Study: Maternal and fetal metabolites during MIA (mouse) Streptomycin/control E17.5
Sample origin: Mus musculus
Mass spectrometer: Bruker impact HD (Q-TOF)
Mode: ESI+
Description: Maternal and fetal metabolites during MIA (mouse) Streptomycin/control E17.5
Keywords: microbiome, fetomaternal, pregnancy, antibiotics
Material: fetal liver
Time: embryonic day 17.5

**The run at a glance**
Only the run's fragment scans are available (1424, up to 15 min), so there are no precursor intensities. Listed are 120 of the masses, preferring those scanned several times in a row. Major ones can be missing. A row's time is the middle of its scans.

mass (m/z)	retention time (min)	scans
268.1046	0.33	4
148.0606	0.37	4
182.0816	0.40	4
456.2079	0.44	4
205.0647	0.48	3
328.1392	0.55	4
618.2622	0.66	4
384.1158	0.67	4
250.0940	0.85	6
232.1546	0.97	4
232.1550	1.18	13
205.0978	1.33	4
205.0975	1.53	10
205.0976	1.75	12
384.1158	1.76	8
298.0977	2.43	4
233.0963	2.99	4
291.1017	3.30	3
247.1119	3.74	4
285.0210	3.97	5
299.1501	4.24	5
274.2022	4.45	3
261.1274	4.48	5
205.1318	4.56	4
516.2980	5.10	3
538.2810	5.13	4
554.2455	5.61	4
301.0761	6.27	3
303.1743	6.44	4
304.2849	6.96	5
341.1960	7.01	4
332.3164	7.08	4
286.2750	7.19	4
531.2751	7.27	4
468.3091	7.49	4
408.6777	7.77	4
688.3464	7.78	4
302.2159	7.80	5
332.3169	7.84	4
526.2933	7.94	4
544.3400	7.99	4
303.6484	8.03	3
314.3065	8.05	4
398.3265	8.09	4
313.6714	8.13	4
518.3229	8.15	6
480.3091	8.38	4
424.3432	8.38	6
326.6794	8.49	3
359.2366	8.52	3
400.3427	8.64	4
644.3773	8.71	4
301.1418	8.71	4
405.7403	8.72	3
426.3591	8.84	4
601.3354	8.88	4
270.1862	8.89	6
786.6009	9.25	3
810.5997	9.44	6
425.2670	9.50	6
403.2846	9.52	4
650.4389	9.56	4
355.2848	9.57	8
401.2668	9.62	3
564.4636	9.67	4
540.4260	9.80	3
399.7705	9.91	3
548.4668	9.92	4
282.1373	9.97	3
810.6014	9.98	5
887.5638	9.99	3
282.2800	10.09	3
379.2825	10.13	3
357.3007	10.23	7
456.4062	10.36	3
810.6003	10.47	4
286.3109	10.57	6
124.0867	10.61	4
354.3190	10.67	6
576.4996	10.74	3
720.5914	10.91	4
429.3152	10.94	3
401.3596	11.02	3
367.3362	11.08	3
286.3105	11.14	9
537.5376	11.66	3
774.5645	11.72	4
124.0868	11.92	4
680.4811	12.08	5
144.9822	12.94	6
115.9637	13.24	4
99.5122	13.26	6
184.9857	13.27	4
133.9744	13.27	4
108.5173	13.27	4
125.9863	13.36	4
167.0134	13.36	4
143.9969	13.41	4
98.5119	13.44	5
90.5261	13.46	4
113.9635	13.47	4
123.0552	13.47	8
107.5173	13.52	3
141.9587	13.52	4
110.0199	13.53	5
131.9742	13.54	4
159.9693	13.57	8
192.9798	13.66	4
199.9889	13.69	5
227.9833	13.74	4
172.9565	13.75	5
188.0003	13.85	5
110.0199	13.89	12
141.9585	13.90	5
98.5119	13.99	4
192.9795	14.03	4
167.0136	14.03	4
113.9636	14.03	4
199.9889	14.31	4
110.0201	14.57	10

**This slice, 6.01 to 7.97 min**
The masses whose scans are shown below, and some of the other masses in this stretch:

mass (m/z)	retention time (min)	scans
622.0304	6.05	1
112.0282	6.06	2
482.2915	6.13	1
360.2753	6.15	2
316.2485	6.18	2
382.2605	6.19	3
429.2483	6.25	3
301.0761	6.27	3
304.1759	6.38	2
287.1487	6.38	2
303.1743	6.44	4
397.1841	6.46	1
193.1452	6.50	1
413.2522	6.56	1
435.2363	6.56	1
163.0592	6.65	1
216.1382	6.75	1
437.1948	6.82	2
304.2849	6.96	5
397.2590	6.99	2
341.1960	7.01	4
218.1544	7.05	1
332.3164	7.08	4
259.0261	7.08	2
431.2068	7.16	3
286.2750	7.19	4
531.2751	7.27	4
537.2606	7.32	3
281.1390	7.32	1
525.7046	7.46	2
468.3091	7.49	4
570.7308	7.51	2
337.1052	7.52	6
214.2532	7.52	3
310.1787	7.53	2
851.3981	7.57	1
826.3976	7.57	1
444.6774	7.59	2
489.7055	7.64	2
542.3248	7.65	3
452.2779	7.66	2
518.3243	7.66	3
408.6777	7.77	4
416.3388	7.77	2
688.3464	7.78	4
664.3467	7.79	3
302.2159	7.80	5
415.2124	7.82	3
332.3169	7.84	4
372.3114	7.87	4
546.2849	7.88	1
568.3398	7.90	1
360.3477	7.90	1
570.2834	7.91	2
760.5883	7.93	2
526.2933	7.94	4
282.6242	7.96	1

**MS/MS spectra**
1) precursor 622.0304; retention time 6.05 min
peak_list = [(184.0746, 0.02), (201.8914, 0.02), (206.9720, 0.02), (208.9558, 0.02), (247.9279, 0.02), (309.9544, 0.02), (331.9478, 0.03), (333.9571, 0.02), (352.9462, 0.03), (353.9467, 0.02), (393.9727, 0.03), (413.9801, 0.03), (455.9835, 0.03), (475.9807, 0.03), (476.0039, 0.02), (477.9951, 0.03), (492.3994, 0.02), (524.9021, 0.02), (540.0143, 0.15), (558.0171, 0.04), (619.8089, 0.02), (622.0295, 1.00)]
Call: Mass differences fit CH2O2 + H2O to 558.0171. No confident formula. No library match.

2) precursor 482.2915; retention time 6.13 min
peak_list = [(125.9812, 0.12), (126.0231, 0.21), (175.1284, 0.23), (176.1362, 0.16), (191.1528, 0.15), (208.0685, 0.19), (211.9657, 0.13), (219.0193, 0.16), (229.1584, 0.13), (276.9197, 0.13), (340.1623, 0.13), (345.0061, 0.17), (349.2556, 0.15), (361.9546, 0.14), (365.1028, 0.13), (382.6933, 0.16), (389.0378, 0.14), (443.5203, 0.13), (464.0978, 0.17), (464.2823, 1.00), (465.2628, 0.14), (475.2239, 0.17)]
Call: Mass differences fit NH3 to 465.2628, H2O to 464.2823. No confident formula. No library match.

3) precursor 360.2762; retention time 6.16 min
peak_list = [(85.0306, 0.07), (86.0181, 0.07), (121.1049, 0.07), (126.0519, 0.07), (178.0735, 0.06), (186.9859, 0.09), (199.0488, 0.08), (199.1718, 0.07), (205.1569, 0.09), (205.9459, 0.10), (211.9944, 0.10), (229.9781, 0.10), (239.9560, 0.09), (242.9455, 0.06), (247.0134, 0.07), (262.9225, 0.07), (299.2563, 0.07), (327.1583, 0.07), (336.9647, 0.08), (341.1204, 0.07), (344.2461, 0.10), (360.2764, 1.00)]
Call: Ion formula probably C19H38NO5+. This scan alone may not settle the call.

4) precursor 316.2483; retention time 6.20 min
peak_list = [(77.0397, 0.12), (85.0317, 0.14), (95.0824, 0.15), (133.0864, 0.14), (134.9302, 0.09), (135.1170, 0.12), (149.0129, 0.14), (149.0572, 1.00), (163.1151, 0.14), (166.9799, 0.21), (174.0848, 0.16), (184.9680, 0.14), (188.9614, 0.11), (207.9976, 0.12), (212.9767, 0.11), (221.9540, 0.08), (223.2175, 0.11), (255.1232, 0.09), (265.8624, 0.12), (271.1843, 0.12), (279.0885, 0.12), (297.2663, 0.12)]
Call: Ion formula probably C17H34NO4+. Much of the strong signal is not assigned to this ion.

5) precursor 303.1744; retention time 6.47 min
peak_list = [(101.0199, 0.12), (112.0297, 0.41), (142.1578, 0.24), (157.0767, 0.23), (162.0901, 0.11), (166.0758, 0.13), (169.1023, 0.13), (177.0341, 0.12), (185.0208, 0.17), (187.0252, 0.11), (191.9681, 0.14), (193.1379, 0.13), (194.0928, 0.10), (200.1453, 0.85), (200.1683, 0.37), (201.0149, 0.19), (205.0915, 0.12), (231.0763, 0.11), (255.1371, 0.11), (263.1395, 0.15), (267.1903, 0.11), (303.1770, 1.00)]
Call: Fragments with one fitting formula: 142.1578 C9H20N+. No confident formula. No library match.

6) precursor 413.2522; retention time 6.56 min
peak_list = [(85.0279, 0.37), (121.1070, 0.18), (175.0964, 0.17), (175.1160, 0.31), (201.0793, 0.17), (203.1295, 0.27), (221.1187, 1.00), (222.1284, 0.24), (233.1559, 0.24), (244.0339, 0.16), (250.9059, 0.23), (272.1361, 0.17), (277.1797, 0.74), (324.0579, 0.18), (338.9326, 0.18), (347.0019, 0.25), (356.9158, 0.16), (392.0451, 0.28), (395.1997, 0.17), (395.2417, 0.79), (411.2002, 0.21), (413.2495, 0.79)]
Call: Ion formula probably C22H37O7+. This scan alone may not settle the call.

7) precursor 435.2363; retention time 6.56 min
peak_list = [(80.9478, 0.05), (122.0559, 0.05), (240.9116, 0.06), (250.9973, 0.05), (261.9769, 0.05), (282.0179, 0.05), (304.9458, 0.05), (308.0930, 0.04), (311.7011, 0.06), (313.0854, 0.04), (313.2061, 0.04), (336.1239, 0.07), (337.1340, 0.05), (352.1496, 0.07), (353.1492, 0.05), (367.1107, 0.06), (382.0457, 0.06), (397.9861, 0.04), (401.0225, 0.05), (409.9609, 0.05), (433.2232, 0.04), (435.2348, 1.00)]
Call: Ion formula probably C22H36NaO7+. Another ion of the same compound would help confirm this.

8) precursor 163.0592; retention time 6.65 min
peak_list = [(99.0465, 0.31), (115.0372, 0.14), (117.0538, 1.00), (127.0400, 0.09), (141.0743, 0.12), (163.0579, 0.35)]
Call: Composition C6H11O5+; not identified further. Confidence 1.00.
Assigned peaks:
m/z 117.0538 C5H9O3+ (CH2O2 lost)
m/z 127.0400 C6H7O3+ (2 H2O lost)

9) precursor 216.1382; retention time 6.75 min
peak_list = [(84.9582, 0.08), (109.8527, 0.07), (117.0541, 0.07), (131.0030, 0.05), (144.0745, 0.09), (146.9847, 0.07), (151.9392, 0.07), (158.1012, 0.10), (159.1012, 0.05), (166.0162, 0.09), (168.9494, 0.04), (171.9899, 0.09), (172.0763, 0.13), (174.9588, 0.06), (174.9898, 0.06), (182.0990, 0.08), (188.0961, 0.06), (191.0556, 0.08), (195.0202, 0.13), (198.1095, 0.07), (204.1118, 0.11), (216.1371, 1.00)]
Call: Ion formula probably C14H18NO+. This scan alone may not settle the call.

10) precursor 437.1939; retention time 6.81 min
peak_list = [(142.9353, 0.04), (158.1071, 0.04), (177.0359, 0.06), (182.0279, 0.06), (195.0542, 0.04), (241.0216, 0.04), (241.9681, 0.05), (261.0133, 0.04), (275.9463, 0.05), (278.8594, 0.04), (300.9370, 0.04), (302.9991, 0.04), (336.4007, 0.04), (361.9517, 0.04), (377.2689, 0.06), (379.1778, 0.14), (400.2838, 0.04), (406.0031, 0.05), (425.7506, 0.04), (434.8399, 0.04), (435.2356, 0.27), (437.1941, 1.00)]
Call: Ion formula probably C24H30NaO6+. Another ion of the same compound would help confirm this.

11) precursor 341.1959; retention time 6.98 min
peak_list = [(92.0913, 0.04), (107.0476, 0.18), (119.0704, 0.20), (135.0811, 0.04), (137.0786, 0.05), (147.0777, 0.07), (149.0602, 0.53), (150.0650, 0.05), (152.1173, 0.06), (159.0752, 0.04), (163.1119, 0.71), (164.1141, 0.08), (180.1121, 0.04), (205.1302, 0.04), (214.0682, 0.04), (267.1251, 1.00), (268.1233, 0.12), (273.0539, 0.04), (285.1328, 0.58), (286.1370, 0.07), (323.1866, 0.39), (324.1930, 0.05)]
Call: Likely formula C18H28O6 ([M+H]+, ion C18H29O6+). Confidence 0.98.
Assigned peaks:
m/z 107.0476 C7H7O+
m/z 119.0704 C5H11O3+
m/z 135.0811 C9H11O+
m/z 149.0602 C9H9O2+
m/z 163.1119 C11H15O+
m/z 285.1328 C14H21O6+ (C4H8 lost)
m/z 323.1866 C18H27O5+ (H2O lost)
Ranked candidates for C18H28O6 [M+H]+:
CC(C)(C)c1cc(CCC(=O)OCC(CO)(CO)CO)ccc1O (in silico) (0.21)
other (0.79)

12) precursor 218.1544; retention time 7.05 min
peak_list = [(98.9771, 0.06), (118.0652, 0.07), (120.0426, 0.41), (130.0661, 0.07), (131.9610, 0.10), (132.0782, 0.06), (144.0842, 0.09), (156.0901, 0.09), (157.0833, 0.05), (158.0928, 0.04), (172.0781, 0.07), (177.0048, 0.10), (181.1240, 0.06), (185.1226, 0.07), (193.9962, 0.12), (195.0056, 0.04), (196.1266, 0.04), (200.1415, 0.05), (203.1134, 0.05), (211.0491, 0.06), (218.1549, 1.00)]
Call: Ion formula probably C14H20NO+.

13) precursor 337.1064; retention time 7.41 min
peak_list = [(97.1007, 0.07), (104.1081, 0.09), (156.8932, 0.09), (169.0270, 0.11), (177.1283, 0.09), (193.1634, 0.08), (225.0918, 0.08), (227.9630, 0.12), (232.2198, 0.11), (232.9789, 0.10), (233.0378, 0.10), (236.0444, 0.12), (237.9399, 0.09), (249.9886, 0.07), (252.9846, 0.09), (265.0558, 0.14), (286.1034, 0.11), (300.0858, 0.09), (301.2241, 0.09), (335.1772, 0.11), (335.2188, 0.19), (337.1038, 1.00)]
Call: Fragments with one fitting formula: 104.1081 C5H14NO+, 97.1007 C7H13+. Possible markers: 104.1081 (choline). No confident formula. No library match.

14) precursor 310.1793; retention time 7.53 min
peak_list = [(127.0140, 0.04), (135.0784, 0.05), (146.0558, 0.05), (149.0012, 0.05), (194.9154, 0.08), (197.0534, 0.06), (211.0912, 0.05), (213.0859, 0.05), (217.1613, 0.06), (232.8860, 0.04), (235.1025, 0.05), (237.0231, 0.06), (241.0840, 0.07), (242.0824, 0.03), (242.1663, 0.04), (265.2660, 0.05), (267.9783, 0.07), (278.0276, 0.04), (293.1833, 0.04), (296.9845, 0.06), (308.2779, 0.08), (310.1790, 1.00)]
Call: Ion formula probably C18H25NNaO2+. Another ion of the same compound would help confirm this.

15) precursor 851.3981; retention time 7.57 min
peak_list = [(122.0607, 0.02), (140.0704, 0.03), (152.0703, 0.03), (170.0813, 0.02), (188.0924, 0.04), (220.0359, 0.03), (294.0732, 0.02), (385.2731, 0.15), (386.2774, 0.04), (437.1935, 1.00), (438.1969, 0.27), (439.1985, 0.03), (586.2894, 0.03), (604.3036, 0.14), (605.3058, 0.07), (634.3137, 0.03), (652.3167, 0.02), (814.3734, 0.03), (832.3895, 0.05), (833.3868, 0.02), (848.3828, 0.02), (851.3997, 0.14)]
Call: Ion formula probably C48H60NaO12+. This scan alone may not settle the call. Confidence 0.75.

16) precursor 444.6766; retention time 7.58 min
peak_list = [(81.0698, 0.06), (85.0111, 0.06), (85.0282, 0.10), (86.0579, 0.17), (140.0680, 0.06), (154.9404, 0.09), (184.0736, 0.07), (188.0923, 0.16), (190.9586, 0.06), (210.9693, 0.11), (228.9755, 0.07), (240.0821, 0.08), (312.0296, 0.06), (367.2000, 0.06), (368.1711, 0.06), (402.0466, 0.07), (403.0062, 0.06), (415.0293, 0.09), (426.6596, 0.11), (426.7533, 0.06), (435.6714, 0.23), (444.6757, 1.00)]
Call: Fragments with one fitting formula: 85.0282 C4H5O2+, 81.0698 C6H9+. No confident formula. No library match.

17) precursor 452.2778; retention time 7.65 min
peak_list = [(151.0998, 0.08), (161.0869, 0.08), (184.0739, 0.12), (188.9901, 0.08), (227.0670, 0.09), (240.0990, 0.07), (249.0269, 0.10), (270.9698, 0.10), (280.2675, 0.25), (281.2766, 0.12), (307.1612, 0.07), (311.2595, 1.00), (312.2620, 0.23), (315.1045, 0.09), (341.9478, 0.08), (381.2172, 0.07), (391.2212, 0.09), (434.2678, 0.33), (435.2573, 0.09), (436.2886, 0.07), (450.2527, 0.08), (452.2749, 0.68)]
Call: Ion formula probably C21H43NO7P+. Confidence 0.74. Likely class: Glycerophospholipids.
Assigned peaks:
m/z 227.0670 C7H16O6P+
m/z 240.0990 C8H19NO5P+
m/z 311.2595 C19H35O3+
m/z 381.2172 C21H34O4P+
m/z 391.2212 C19H36O6P+ (C2H7NO lost)
m/z 434.2678 C21H41NO6P+ (H2O lost)
m/z 452.2749 C21H43NO7P+ precursor

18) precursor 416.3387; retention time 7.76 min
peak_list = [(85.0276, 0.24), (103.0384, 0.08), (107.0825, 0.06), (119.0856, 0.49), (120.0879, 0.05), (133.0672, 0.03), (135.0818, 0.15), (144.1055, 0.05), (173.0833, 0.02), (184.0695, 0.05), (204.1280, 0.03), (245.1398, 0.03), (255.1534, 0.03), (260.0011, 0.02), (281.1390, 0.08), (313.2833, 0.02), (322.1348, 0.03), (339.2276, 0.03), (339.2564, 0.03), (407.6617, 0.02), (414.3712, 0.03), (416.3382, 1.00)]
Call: Composition C23H46NO5+; not identified further. This scan alone may not settle the call. Confidence 0.92.
Assigned peaks:
m/z 85.0276 C4H5O2+
m/z 103.0384 C4H7O3+
m/z 119.0856 C9H11+
m/z 245.1398 C12H21O5+
m/z 416.3382 C23H46NO5+ precursor

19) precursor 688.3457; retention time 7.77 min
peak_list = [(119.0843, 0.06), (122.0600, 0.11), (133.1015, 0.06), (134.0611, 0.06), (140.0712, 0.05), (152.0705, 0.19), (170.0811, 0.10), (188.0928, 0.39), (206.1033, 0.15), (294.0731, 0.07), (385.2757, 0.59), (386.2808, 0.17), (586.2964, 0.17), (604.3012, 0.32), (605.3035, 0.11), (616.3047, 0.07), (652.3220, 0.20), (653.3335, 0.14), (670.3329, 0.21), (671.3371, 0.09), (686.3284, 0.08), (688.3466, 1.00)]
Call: [M+H]+ of C33H54NO12P; a weak lead is CCC=CCC=CCC=CCC=CCC=CCC=CCCC(=O)OC(CO)COP(=O)(O)OCCNCC1(O)OCC(O)C(O)C1O or something close to it. Confidence 0.51.
Assigned peaks:
m/z 119.0843 C9H11+
m/z 122.0600 C7H8NO+
m/z 133.1015 C10H13+
m/z 134.0611 C8H8NO+
m/z 140.0712 C7H10NO2+
m/z 152.0705 C8H10NO2+
m/z 170.0811 C8H12NO3+
m/z 188.0928 C8H14NO4+
m/z 206.1033 C8H16NO5+
m/z 294.0731 C10H17NO7P+
m/z 385.2757 C25H37O3+
m/z 604.3012 C32H47NO8P+
m/z 616.3047 C33H47NO8P+
m/z 652.3220 C33H51NO10P+ (2 H2O lost)
m/z 670.3329 C33H53NO11P+ (H2O lost)
m/z 688.3466 C33H55NO12P+ precursor
Ranked candidates for C33H54NO12P [M+H]+:
CCC=CCC=CCC=CCC=CCC=CCC=CCCC(=O)OC(CO)COP(=O)(O)OCCNCC1(O)OCC(O)C(O)C1O (0.37)
CCC=CCC=CCC=CCC=CCC=CCC=CCCC(=O)OCC(O)COP(=O)(O)OCCNCC1(O)OCC(O)C(O)C1O (0.33)
other (0.30)

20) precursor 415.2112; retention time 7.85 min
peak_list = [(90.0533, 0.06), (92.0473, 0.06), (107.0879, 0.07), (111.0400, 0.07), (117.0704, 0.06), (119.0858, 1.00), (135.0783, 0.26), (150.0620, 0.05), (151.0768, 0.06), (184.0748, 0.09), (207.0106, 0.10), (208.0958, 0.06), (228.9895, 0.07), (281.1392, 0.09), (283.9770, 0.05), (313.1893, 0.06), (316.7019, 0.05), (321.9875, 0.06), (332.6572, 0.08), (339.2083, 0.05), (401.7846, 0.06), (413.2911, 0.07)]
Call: Ion formula probably C22H32NaO6+. Confidence 0.81.
Assigned peaks:
m/z 117.0704 C9H9+
m/z 119.0858 C9H11+
m/z 135.0783 C7H12NaO+
m/z 281.1392 C15H21O5+

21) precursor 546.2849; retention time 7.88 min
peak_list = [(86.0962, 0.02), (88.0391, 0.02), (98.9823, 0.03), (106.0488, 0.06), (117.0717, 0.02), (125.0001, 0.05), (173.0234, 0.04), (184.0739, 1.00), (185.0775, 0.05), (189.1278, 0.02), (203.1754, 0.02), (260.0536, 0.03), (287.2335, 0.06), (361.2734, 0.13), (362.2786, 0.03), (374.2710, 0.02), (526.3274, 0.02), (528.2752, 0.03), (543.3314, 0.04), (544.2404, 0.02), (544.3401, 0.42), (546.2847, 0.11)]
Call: Probably LPS 20:4, C26H44NO9P, as [M+H]+. Confidence 0.89.
Assigned peaks:
m/z 106.0488 C3H8NO3+
m/z 125.0001 C2H6O4P+
m/z 361.2734 C23H37O3+
m/z 546.2847 C26H45NO9P+ precursor

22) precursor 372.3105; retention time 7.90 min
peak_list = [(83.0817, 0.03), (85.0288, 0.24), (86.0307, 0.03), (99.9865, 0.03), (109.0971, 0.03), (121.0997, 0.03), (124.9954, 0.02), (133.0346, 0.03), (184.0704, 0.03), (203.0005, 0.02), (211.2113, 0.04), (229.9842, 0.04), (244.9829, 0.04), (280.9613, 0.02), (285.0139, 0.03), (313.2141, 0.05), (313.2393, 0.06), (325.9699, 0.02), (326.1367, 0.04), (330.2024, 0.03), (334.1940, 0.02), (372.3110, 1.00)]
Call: Ion formula probably C21H42NO4+.

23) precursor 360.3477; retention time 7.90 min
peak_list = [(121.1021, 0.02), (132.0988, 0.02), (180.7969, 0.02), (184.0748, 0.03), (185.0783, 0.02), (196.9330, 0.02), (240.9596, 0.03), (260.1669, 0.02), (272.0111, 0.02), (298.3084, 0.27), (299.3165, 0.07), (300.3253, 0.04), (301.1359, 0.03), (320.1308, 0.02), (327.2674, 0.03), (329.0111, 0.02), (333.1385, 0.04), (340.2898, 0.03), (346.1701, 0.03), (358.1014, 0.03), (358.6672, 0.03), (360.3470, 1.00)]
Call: Ion formula probably C21H46NO3+. Confidence 0.84.
Assigned peaks:
m/z 121.1021 C9H13+
m/z 298.3084 C19H40NO+ (C2H6O2 lost)
m/z 300.3253 C19H42NO+ (C2H4O2 lost)
m/z 360.3470 C21H46NO3+ precursor

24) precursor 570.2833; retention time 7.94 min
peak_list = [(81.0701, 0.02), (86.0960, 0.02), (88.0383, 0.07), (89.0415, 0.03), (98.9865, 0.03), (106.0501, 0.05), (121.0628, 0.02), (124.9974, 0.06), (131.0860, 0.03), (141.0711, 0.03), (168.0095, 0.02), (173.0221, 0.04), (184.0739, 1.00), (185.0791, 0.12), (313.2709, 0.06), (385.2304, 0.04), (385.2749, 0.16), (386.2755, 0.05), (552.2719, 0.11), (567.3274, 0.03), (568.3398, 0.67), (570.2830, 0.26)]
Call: Likely formula C28H44NO9P ([M+H]+, ion C28H45NO9P+). Confidence 0.84. Likely class: Glycerophospholipids.
Assigned peaks:
m/z 88.0383 C3H6NO2+
m/z 106.0501 C3H8NO3+
m/z 313.2709 C19H37O3+
m/z 385.2749 C25H37O3+
m/z 552.2719 C28H43NO8P+ (H2O lost)
m/z 570.2830 C28H45NO9P+ precursor

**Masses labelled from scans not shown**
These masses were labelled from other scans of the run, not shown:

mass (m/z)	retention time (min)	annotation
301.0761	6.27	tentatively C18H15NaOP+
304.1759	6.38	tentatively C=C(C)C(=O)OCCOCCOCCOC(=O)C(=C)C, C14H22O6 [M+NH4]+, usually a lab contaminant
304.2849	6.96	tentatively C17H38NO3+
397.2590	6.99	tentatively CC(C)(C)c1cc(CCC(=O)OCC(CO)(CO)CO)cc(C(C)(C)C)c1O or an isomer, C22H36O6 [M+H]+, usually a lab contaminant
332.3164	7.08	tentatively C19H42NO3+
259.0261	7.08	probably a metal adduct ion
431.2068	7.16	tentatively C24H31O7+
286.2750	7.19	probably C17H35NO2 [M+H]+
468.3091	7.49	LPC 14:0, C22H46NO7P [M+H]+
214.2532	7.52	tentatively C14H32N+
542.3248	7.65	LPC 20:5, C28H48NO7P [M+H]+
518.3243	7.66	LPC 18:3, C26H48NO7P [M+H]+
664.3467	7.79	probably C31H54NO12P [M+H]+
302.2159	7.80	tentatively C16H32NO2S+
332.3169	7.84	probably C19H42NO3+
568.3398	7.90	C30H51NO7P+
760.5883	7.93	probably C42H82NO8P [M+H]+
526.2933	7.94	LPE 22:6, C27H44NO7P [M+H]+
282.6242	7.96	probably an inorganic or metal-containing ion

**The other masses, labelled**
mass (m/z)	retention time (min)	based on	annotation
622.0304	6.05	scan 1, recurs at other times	no label (perhaps background, or a peak's tail)
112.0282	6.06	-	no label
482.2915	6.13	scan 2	no label
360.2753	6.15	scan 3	tentatively C19H38NO5+
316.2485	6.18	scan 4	tentatively C17H34NO4+ (the spectrum may be mixed)
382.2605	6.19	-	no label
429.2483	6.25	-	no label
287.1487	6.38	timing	probably [M+H]+ of the molecule that gives 304.1759 (tentatively C=C(C)C(=O)OCCOCCOCCOC(=O)C(=C)C), usually a lab contaminant
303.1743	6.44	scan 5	no label
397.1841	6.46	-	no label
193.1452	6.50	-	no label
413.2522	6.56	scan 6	tentatively C22H37O7+
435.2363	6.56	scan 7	tentatively C22H36NaO7+
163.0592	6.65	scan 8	C6H11O5+
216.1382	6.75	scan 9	tentatively C14H18NO+
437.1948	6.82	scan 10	tentatively C24H30NaO6+
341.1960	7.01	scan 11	probably C18H28O6 [M+H]+
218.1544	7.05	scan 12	tentatively C14H20NO+
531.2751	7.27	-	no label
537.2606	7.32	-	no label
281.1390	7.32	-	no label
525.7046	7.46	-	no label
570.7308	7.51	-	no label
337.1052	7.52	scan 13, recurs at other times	no label (perhaps background, or a peak's tail)
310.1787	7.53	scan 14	tentatively C18H25NNaO2+
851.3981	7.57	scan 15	tentatively C48H60NaO12+
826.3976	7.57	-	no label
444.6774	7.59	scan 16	no label
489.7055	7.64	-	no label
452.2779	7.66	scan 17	tentatively C21H43NO7P+
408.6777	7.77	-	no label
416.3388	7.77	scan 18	probably C23H46NO5+
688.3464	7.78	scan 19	tentatively CCC=CCC=CCC=CCC=CCC=CCC=CCCC(=O)OC(CO)COP(=O)(O)OCCNCC1(O)OCC(O)C(O)C1O or an isomer, C33H54NO12P [M+H]+
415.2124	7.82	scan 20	tentatively C22H32NaO6+
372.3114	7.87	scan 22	tentatively C21H42NO4+
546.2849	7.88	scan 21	likely LPS 20:4, C26H44NO9P [M+H]+
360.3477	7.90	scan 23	tentatively C21H46NO3+
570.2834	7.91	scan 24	probably C28H44NO9P [M+H]+

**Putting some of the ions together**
- At 6.38 min, 2 masses probably come from one molecule, tentatively C=C(C)C(=O)OCCOCCOCCOC(=O)C(=C)C (C14H22O6), usually a lab contaminant: 304.1759 [M+NH4]+ and 287.1487 [M+H]+.